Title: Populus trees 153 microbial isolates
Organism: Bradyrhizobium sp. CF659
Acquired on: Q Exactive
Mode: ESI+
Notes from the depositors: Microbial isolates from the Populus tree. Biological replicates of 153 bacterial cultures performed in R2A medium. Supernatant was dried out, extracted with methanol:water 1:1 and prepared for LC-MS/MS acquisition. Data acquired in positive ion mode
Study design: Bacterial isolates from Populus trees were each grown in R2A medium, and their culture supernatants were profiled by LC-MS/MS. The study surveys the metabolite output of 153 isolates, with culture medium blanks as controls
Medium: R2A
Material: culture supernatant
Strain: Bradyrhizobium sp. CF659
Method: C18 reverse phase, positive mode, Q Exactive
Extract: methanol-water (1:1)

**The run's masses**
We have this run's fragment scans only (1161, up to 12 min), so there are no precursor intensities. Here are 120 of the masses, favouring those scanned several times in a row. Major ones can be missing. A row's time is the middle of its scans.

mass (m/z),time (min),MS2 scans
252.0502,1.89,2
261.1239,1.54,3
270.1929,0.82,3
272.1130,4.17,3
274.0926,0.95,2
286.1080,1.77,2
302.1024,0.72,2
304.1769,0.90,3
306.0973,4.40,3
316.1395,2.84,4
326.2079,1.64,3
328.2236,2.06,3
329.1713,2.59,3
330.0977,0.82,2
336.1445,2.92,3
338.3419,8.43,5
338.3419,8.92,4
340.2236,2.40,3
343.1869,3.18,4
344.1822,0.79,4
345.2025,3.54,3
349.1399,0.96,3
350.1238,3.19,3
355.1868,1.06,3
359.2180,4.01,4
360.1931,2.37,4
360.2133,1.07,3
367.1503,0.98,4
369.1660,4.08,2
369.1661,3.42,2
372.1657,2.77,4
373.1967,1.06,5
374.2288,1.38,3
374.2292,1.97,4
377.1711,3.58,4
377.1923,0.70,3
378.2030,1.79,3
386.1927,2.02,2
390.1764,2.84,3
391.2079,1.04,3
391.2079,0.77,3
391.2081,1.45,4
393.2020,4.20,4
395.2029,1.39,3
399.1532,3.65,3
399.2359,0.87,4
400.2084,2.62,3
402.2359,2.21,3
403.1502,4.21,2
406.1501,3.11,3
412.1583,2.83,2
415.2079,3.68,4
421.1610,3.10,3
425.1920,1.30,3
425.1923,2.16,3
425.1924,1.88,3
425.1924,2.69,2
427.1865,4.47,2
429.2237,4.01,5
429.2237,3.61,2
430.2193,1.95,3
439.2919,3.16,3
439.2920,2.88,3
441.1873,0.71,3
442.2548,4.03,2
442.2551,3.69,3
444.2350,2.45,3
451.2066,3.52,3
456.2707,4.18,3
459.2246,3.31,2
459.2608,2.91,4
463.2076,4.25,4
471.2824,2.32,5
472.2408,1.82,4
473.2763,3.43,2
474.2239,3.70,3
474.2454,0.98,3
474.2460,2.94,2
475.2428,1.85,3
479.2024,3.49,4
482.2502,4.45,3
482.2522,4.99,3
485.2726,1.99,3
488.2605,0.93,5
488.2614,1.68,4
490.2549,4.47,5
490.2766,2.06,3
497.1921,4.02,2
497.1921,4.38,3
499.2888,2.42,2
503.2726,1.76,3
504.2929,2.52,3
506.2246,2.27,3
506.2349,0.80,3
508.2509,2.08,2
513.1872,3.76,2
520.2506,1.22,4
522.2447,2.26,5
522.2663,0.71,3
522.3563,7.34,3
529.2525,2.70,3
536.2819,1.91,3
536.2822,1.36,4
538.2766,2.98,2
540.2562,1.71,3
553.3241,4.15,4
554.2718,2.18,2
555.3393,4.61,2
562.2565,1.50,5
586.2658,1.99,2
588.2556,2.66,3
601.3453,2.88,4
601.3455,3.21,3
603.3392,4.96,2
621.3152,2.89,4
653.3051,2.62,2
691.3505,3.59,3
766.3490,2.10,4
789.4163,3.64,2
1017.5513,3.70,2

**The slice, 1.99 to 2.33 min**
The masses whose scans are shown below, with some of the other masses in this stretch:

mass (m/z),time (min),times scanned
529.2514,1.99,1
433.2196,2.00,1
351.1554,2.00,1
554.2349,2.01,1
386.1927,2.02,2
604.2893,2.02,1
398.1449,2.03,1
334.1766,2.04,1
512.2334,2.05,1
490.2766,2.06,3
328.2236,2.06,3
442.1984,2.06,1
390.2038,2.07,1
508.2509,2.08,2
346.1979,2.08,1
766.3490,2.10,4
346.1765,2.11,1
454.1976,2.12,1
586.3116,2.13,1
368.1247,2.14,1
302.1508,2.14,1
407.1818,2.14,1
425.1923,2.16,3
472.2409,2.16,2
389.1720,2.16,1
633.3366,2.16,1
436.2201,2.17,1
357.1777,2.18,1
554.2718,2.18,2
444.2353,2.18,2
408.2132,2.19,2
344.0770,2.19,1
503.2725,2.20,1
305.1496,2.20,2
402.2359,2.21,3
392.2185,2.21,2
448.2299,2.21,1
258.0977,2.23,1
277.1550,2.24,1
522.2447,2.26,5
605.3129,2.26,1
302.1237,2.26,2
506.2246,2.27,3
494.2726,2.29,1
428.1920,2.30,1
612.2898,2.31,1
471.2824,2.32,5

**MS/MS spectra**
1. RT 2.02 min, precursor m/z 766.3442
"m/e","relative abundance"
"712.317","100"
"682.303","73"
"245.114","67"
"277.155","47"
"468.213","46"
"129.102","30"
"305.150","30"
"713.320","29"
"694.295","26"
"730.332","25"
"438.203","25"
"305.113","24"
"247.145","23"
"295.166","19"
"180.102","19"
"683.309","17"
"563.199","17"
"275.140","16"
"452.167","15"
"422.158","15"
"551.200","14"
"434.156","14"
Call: Formula: undetermined. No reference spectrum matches.

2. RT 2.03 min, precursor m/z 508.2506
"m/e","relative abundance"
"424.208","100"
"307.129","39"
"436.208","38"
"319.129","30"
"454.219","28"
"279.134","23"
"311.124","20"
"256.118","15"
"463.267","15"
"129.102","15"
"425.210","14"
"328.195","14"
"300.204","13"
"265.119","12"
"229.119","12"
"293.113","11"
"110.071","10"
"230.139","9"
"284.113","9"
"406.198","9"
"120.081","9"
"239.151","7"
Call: Neutral losses: 3 H2O to 454.219. Fragments with one fitting formula: 110.071 C5H8N3+. Formula: undetermined. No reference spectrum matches.

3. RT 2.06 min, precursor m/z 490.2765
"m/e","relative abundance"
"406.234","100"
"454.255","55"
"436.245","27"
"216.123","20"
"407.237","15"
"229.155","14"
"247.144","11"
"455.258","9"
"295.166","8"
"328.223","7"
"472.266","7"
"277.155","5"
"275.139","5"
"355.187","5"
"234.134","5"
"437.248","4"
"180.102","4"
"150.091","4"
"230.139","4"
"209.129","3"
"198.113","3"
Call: Neutral losses: 2 H2O to 454.255, 3 H2O to 436.245. C22H40N3O9+; most likely C22H39N3O9 as [M+H]+. No structure assigned.

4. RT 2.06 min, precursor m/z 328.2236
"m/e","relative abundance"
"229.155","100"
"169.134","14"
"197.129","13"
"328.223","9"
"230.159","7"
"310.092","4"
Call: Assigned ions: 229.155 C11H21N2O3+, 169.134 C9H17N2O+. Tentatively Diprotin B, CC(C)CC(NC(=O)C1CCCN1C(=O)C(N)C(C)C)C(=O)O or a related isomer (C16H29N3O4, [M+H]+).
Candidates for C16H29N3O4 [M+H]+, with the chance of each: Diprotin B, CC(C)CC(NC(=O)C1CCCN1C(=O)C(N)C(C)C)C(=O)O (0.40) | CCC(C)C(NC(=O)C1CCCN1C(=O)C(N)C(C)C)C(=O)O (0.31) | none of these (0.29)

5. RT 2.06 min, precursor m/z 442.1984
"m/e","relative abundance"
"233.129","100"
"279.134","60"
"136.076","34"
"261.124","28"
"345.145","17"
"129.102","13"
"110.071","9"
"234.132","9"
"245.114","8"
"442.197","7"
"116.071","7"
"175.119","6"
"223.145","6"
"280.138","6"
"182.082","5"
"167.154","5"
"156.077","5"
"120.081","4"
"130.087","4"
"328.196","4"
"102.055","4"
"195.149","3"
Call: Tentatively Pro-Tyr-Tyr, O=C(O)C(Cc1ccc(O)cc1)NC(=O)C(Cc1ccc(O)cc1)NC(=O)C1CCCN1 or a related isomer (C23H27N3O6, [M+H]+). Class: Polypeptides.
Candidates for C23H27N3O6 [M+H]+, with the chance of each: Pro-Tyr-Tyr, O=C(O)C(Cc1ccc(O)cc1)NC(=O)C(Cc1ccc(O)cc1)NC(=O)C1CCCN1 (0.38) | none of these (0.62)

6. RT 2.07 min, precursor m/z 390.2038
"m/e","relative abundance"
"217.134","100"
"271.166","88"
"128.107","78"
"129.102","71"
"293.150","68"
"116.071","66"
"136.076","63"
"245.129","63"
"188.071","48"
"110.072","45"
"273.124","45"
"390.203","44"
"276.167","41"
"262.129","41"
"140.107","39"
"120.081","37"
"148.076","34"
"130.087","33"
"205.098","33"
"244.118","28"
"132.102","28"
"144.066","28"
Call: C20H28N3O5+; most likely C20H27N3O5 as [M+H]+. No structure assigned. This scan alone may not settle the call.

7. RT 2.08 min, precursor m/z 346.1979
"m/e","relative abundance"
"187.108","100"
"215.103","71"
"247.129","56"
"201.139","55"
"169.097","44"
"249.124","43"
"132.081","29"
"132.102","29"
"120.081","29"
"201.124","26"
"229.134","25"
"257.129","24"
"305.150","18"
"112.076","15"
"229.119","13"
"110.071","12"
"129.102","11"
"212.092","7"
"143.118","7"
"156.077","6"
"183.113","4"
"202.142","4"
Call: Peaks explained: 215.103 C9H15N2O4+, 187.108 C8H15N2O3+. Tentatively Ile-Asp-Val, CCC(C)C(N)C(=O)NC(CC(=O)O)C(=O)NC(C(=O)O)C(C)C or a related isomer (C15H27N3O6, [M+H]+).

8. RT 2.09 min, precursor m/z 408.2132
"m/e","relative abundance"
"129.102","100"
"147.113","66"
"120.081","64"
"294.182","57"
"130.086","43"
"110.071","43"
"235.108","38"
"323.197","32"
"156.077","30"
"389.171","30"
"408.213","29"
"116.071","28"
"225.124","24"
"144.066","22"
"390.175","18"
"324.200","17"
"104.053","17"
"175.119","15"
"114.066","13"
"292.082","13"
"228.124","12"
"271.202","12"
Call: C20H30N3O6+; most likely C20H29N3O6 as [M+H]+. No structure assigned.

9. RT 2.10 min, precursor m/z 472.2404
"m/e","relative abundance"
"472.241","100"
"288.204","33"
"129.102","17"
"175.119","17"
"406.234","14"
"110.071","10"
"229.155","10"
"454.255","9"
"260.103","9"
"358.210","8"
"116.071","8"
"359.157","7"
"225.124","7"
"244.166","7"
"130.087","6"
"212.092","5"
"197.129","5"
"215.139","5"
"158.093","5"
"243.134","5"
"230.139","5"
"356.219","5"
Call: Best ion formula, uncertain: C20H34N5O8+. This scan alone may not settle the call.

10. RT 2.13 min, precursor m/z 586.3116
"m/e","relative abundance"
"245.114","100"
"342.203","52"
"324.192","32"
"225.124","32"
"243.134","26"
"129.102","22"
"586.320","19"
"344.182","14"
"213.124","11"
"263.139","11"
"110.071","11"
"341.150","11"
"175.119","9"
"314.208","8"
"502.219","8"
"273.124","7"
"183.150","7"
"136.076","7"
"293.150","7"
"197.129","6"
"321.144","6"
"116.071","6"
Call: Best ion formula, uncertain: C26H44N5O10+. This scan alone may not settle the call.

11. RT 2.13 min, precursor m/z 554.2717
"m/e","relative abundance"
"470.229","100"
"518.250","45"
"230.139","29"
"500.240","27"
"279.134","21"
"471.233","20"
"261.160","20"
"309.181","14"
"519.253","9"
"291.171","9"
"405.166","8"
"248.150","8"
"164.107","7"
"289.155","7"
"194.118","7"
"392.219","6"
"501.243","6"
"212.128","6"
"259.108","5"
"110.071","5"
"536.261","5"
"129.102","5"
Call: Neutral losses: 2 H2O to 518.250, 3 H2O to 500.240. Fragments with one fitting formula: 164.107 C10H14NO+, 110.071 C5H8N3+. Ranked ion formulas (unconfirmed): C26H40N3O10+, score 0.59. Top candidate: [M+H]+ of C26H39N3O10. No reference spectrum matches.

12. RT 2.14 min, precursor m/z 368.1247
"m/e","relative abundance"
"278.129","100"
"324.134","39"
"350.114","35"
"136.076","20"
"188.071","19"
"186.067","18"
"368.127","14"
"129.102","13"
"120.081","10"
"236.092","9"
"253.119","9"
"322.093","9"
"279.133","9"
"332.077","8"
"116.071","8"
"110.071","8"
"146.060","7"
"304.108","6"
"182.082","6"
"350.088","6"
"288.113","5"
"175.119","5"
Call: Neutral losses: H2O to 350.114, CO2 to 324.134. C19H18N3O5+; most likely C19H17N3O5 as [M+H]+. No structure assigned.

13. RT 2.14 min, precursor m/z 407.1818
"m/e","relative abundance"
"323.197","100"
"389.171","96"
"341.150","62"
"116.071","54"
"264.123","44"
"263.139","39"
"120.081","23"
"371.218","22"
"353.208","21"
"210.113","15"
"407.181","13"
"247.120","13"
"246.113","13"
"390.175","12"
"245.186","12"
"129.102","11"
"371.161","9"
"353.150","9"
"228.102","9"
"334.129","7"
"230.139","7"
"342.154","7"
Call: Best ion formula, uncertain: C20H27N2O7+.

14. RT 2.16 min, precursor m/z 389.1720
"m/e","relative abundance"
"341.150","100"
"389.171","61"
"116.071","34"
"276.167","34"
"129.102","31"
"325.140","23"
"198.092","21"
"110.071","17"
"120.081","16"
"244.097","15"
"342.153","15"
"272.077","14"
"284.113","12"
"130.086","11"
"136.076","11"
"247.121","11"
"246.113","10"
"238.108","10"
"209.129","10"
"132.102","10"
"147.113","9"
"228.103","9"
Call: Best ion formula, uncertain: C20H25N2O6+. Possibly formed in the source.

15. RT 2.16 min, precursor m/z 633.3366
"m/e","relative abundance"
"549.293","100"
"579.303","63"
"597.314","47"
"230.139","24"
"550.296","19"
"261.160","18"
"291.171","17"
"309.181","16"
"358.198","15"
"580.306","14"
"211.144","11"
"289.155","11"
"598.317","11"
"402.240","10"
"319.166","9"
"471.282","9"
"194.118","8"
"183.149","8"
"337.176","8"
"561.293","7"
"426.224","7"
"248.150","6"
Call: Neutral losses: 2 H2O to 597.314, 3 H2O to 579.303. Formula: undetermined. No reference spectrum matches.

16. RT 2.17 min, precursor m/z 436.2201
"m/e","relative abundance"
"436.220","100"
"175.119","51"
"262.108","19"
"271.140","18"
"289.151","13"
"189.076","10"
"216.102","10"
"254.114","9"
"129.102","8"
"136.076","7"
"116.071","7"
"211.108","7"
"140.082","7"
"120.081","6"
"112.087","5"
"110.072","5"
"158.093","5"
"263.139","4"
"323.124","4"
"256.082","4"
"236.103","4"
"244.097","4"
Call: C20H30N5O6+; most likely C20H29N5O6 as [M+H]+. No structure assigned. This scan alone may not settle the call.

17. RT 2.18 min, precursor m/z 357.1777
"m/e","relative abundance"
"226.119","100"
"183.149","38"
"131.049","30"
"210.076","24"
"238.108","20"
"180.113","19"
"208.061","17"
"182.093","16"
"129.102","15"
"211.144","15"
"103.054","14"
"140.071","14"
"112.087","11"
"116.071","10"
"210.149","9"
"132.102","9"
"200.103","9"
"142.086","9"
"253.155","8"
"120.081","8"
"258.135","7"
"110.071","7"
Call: Fragments with one fitting formula: 140.071 C7H10NO2+, 132.102 C6H14NO2+, 116.071 C5H10NO2+, 112.087 C5H10N3+, 103.054 C8H7+. Ranked ion formulas (unconfirmed): C15H25N4O6+, score 0.09. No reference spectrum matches.

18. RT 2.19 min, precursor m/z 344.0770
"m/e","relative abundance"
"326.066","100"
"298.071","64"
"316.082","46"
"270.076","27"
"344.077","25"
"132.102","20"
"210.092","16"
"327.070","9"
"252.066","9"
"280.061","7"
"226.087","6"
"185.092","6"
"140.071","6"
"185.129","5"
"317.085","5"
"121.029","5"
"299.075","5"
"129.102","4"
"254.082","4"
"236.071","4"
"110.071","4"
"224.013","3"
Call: Fragment formulas: 326.066 C17H12NO6+, 316.082 C16H14NO6+, 298.071 C16H12NO5+, 270.076 C15H12NO4+. C17H14NO7+; most likely C17H13NO7 as [M+H]+. No structure assigned.

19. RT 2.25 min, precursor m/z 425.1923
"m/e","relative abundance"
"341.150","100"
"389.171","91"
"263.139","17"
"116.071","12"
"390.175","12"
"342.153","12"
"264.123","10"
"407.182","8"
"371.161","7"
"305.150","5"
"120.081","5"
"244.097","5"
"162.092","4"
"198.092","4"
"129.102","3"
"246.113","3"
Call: Fragment formulas: 389.171 C20H25N2O6+, 341.150 C19H21N2O4+, 263.139 C14H19N2O3+. C20H29N2O8+; most likely C20H28N2O8 as [M+H]+. No structure assigned. Class: Carboxylic acids and derivatives.
Candidates for C20H28N2O8 [M+H]+, with the chance of each: O=C(CNC(Cc1ccccc1)C(=O)N1CCCC1C(=O)O)C(O)C(O)C(O)CO (in silico) (0.16) | O=C(O)C1CCCN1C(=O)C(Cc1ccccc1)NCC1(O)OC(CO)C(O)C1O (in silico) (0.03) | none of these (0.81)

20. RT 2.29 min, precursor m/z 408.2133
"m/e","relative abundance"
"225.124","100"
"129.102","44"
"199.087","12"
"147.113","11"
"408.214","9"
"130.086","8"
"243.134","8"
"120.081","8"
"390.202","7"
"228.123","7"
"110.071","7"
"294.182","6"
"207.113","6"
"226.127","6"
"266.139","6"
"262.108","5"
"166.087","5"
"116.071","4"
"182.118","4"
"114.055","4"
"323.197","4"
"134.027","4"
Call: Assigned product ions: 390.202 C20H28N3O5+, 243.134 C11H19N2O4+, 225.124 C11H17N2O3+, 199.087 C12H11N2O+, 147.113 C6H15N2O2+, 130.086 C6H12NO2+. C20H30N3O6+; most likely C20H29N3O6 as [M+H]+. No structure assigned.

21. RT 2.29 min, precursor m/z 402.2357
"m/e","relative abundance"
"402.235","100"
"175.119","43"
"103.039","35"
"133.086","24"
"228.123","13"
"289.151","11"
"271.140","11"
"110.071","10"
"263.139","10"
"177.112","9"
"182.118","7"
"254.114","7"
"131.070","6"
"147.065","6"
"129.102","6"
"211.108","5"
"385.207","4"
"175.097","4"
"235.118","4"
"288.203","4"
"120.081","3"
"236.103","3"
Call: C17H32N5O6+; most likely C17H31N5O6 as [M+H]+. No structure assigned.

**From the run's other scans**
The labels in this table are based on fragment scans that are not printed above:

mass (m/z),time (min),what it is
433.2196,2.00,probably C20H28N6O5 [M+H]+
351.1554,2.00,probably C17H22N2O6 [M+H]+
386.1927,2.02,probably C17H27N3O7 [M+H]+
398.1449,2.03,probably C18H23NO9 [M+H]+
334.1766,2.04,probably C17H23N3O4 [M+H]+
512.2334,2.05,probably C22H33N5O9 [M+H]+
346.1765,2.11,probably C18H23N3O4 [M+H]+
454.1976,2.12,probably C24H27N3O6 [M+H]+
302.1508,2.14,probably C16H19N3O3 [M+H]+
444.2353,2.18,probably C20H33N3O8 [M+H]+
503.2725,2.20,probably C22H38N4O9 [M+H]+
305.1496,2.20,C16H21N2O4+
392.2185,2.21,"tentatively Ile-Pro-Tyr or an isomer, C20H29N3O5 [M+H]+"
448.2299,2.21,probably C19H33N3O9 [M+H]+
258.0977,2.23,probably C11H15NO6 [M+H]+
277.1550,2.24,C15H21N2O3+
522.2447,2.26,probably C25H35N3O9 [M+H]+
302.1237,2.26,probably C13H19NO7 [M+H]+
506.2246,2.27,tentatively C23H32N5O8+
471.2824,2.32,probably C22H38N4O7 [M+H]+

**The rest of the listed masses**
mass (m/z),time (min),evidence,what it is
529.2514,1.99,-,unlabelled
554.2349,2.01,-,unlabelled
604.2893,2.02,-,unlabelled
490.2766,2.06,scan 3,probably C22H39N3O9 [M+H]+
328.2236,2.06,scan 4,"tentatively Diprotin B or an isomer, C16H29N3O4 [M+H]+"
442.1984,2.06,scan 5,"tentatively Pro-Tyr-Tyr or an isomer, C23H27N3O6 [M+H]+"
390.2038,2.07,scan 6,probably C20H27N3O5 [M+H]+
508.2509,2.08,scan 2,unlabelled
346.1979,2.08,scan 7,"tentatively Ile-Asp-Val or an isomer, C15H27N3O6 [M+H]+"
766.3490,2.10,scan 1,unlabelled
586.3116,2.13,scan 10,tentatively C26H44N5O10+
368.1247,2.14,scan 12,probably C19H17N3O5 [M+H]+
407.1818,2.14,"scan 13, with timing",probably [M+H-H2O]+ of the molecule that gives 425.1923 (C20H28N2O8)
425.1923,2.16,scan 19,probably C20H28N2O8 [M+H]+
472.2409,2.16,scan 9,tentatively C20H34N5O8+
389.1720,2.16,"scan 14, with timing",probably [M+H-2H2O]+ of the molecule that gives 425.1923 (C20H28N2O8)
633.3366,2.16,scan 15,unlabelled
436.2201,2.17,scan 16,probably C20H29N5O6 [M+H]+
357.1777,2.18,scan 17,unlabelled
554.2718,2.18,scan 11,unlabelled
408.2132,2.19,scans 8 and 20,probably C20H29N3O6 [M+H]+
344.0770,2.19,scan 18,probably C17H13NO7 [M+H]+
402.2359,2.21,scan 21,probably C17H31N5O6 [M+H]+
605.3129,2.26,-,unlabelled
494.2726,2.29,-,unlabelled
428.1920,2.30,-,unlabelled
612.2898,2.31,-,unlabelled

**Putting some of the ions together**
- At 2.16 min, 3 masses probably come from one molecule, C20H28N2O8: 425.1923 [M+H]+, 407.1818 [M+H-H2O]+ and 389.1720 [M+H-2H2O]+.